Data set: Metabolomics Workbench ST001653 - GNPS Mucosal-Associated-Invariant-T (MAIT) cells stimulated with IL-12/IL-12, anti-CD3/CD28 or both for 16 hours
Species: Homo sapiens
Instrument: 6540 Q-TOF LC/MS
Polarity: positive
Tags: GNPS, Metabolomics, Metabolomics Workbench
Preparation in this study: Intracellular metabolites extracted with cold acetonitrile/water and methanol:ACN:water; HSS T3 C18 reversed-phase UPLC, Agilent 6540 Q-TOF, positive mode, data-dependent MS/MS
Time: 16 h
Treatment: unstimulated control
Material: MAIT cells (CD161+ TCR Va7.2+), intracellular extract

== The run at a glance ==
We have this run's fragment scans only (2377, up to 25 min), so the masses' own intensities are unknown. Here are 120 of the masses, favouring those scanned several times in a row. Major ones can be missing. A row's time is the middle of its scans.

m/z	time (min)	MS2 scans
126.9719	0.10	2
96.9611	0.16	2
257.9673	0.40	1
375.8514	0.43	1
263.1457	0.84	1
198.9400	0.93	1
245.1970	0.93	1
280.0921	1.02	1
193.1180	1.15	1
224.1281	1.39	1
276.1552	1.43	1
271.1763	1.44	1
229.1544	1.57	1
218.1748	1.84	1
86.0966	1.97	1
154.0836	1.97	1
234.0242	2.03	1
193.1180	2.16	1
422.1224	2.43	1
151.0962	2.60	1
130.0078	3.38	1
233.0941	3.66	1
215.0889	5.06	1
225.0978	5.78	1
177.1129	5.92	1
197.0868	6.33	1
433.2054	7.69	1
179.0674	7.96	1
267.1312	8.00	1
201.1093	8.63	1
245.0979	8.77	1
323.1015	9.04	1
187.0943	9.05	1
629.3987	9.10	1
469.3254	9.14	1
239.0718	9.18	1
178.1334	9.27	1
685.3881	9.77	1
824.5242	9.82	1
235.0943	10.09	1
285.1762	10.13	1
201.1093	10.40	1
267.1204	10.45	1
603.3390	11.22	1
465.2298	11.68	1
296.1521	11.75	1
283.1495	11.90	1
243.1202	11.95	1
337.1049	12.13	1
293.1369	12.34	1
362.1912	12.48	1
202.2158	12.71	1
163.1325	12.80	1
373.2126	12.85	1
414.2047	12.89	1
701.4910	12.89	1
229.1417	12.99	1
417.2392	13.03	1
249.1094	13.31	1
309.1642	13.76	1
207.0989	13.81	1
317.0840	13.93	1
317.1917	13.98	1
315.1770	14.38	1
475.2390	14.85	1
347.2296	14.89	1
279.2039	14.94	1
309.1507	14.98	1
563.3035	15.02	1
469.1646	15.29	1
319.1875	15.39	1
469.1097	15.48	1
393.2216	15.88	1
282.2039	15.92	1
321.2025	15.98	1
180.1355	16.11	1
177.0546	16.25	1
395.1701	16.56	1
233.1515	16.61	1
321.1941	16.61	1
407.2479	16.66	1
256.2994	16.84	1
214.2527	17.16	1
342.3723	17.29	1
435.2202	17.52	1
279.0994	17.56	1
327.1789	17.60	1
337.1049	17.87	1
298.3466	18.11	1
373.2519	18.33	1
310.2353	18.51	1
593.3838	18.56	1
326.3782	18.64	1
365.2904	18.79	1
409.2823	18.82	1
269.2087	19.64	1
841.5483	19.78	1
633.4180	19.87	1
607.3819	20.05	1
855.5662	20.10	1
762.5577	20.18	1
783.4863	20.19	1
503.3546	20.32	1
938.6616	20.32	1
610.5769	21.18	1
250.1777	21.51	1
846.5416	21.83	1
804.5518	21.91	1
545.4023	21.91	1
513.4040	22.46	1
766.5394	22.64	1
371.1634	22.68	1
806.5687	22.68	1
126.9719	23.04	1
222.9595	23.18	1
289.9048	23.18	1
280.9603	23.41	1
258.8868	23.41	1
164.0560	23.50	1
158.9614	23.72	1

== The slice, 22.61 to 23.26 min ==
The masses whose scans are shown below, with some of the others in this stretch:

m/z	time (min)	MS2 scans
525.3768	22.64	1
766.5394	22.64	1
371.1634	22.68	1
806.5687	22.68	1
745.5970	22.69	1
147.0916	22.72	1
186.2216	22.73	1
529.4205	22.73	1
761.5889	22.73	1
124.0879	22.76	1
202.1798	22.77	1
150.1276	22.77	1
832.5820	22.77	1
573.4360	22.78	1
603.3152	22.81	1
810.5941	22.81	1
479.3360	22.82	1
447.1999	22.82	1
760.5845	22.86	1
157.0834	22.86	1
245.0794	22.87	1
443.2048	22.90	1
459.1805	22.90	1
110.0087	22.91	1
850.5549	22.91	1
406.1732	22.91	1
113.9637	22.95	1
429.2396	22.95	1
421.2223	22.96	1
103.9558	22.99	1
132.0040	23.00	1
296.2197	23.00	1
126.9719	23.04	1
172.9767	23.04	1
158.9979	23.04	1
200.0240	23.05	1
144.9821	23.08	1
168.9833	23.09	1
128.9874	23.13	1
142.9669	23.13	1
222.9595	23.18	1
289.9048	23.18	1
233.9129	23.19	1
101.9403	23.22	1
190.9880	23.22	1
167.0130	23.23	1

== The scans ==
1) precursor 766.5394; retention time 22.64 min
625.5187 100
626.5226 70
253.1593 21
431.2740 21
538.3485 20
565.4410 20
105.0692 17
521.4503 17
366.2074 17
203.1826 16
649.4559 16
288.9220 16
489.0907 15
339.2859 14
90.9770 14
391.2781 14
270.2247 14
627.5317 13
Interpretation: Fragments are those of a phosphatidylethanolamine. Mass fits PE 38:5, C43H76NO8P, as [M+H]+.
Assigned peaks:
105.0692: C8H9+
253.1593: C18H21O+
366.2074: C23H28NO3+
431.2740: C19H44O8P+
538.3485: C26H53NO8P+
625.5187: C41H69O4+
627.5317: C41H71O4+
649.4559: C38H66O6P+

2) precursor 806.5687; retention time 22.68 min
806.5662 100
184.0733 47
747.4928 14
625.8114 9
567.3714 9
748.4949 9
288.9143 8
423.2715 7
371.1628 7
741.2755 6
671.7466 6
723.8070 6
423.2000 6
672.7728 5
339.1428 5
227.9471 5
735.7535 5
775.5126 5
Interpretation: Probably PC 38:6, C46H80NO8P, as [M+H]+.

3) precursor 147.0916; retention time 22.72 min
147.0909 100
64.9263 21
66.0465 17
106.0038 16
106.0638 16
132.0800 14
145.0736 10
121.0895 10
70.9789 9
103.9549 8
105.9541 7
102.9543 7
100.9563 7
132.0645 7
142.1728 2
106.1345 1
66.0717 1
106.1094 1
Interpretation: Ion formula probably C9H11N2+.

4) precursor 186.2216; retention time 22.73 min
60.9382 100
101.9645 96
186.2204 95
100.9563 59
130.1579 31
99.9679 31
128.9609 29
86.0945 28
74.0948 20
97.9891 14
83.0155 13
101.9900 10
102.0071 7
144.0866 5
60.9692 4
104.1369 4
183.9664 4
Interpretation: Ion formula probably C12H28N+. Much of the strong signal is not assigned to this ion.

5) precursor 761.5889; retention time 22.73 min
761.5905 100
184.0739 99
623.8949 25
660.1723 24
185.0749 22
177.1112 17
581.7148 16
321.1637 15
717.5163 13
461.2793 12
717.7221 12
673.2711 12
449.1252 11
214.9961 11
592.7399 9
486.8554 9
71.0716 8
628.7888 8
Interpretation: Ion formula probably C42H83NO8P+. The selected precursor is its M+1 isotope peak.

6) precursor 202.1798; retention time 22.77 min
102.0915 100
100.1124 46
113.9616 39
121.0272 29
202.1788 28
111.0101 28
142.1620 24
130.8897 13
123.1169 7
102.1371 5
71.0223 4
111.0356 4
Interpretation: Ion formula C11H24NO2+; adduct and structure open.
Structure candidates for C11H23NO2 [M+H]+, most likely first:
0.17 4-Hydroxy-1-(2-hydroxyethyl)-2,2,6,6-tetramethylpiperidine, CC1(C)CC(O)CC(C)(C)N1CCO
0.03 N-(1-hydroxyhexyl)pentanamide, CCCCCC(O)NC(=O)CCCC
0.80 something else
Assigned peaks:
100.1124: C6H14N+
102.0915: C5H12NO+
123.1169: C9H15+
202.1788: precursor

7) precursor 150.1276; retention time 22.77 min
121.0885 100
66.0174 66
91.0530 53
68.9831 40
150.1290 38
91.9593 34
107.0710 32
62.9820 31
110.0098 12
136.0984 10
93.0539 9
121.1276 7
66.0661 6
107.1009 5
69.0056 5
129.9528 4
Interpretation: Ion formula C10H16N+; adduct and structure open. Much of the strong signal is not assigned to this ion.

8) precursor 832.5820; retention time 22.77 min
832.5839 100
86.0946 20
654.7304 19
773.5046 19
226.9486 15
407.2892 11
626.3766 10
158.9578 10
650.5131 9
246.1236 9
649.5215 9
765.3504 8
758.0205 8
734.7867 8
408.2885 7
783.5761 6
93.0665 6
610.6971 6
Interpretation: Ion formula probably C46H84NNaO8P+.

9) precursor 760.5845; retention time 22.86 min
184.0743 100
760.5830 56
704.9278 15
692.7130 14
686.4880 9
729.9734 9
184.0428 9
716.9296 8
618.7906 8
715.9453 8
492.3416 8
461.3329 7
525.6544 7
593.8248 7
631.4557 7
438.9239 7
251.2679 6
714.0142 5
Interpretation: Lipid: PC 34:1 (C42H82NO8P, [M+H]+).
Assigned peaks:
492.3416: C25H51NO6P+
760.5830: precursor

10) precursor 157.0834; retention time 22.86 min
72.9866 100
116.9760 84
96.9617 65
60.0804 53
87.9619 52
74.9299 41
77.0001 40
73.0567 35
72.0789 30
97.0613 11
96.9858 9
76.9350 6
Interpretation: Precursor loses C2H4O2 to 97.0613. No formula scored well. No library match.

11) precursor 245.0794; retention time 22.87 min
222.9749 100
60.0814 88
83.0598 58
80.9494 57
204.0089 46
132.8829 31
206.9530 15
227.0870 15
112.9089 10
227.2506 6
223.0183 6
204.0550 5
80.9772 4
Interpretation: Fragments with one fitting formula: 83.0598 C4H7N2+, 60.0814 C3H10N+. No formula scored well. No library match.

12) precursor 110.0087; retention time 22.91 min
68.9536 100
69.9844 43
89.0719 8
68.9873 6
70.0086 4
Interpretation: Likely inorganic or metal-containing ion.

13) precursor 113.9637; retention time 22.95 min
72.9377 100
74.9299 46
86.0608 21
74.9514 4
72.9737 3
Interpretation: Likely inorganic or metal-containing ion.

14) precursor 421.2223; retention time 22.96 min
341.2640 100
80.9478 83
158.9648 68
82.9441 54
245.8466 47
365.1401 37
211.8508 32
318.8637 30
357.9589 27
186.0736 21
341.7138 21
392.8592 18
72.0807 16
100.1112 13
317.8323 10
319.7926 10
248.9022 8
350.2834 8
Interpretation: Precursor loses SO3 to 341.2640. Fragments with one fitting formula: 100.1112 C6H14N+, 72.0807 C4H10N+. No formula scored well. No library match.

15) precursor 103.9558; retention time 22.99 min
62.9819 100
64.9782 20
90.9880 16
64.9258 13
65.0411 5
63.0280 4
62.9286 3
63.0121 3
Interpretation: Likely inorganic or metal-containing ion. A better scan would help confirm this.

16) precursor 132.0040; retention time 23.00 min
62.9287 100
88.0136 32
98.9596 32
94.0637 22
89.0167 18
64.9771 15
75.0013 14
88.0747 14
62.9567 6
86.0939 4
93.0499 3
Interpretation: Likely inorganic or metal-containing ion. A better scan would help confirm this.

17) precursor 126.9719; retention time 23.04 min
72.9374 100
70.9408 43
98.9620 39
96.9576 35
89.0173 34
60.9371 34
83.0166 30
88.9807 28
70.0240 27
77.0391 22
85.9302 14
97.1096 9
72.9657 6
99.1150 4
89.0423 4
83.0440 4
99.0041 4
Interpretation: Likely inorganic or metal-containing ion. A better scan would help confirm this.

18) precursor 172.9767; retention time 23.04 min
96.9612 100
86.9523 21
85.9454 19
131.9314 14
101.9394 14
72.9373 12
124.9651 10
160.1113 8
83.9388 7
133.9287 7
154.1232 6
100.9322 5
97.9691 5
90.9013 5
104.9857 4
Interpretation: Likely inorganic or metal-containing ion.

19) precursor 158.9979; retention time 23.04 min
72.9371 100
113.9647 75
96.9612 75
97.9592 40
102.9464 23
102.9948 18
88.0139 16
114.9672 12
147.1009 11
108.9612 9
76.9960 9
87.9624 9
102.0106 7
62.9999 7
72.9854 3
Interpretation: Likely inorganic or metal-containing ion.

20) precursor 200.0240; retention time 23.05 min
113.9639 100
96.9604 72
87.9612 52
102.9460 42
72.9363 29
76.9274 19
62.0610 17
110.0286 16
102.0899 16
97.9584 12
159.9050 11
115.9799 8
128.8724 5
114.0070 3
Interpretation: Likely inorganic or metal-containing ion.

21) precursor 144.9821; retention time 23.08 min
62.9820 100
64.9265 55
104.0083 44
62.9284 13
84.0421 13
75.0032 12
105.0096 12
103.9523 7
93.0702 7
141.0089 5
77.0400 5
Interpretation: Likely inorganic or metal-containing ion. A better scan would help confirm this.

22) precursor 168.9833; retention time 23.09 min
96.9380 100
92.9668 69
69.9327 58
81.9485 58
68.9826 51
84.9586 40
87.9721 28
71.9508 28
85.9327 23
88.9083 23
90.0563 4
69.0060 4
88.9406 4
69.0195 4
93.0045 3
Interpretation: Likely inorganic or metal-containing ion.

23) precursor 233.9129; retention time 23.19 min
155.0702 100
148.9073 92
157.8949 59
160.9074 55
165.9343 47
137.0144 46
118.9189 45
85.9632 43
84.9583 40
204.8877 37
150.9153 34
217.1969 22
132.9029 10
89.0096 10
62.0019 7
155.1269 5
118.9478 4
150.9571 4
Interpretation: Likely inorganic or metal-containing ion.

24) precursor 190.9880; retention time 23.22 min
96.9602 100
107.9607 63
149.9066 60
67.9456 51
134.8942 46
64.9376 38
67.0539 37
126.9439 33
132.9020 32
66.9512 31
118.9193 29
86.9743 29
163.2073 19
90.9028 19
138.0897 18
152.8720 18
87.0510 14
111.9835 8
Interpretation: Likely inorganic or metal-containing ion.

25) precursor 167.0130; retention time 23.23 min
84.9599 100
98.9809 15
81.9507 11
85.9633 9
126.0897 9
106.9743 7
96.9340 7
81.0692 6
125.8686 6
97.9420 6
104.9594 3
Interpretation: Likely inorganic or metal-containing ion.

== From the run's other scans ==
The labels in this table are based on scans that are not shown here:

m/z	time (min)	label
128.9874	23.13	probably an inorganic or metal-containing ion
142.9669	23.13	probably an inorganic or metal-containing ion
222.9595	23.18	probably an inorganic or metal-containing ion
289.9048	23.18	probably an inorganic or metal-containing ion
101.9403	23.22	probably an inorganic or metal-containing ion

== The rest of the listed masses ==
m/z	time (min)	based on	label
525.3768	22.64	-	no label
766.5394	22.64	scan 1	PE 38:5, C43H76NO8P [M+H]+
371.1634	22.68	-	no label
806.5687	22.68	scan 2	likely PC 38:6, C46H80NO8P [M+H]+
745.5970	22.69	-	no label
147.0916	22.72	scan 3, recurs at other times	tentatively C9H11N2+ (perhaps background, or a peak's tail)
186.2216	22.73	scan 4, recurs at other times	tentatively C12H28N+ (the spectrum may be mixed) (perhaps background, or a peak's tail)
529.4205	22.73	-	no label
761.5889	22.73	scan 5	perhaps an isotope peak of C42H83NO8P+
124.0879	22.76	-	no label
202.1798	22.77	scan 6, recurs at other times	C11H24NO2+ (perhaps background, or a peak's tail)
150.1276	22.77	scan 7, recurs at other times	probably C10H16N+ (the spectrum may be mixed) (perhaps background, or a peak's tail)
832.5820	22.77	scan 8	tentatively C46H84NNaO8P+
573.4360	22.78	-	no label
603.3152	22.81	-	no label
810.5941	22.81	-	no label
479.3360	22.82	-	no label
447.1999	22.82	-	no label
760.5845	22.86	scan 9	PC 34:1, C42H82NO8P [M+H]+
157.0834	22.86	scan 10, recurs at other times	no label (perhaps background, or a peak's tail)
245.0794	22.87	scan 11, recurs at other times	no label (perhaps background, or a peak's tail)
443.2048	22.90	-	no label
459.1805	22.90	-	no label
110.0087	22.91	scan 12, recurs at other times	probably an inorganic or metal-containing ion (perhaps background, or a peak's tail)
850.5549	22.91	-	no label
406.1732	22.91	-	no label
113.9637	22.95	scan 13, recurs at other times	probably an inorganic or metal-containing ion (perhaps background, or a peak's tail)
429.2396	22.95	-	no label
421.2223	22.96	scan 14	no label
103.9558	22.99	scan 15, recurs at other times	probably an inorganic or metal-containing ion (perhaps background, or a peak's tail)
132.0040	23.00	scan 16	probably an inorganic or metal-containing ion
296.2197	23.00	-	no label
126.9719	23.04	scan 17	probably an inorganic or metal-containing ion
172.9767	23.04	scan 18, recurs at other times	probably an inorganic or metal-containing ion (perhaps background, or a peak's tail)
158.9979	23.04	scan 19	probably an inorganic or metal-containing ion
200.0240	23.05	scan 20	probably an inorganic or metal-containing ion
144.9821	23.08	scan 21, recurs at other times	probably an inorganic or metal-containing ion (perhaps background, or a peak's tail)
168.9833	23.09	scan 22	probably an inorganic or metal-containing ion
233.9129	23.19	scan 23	probably an inorganic or metal-containing ion
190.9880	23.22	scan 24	probably an inorganic or metal-containing ion
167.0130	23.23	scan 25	probably an inorganic or metal-containing ion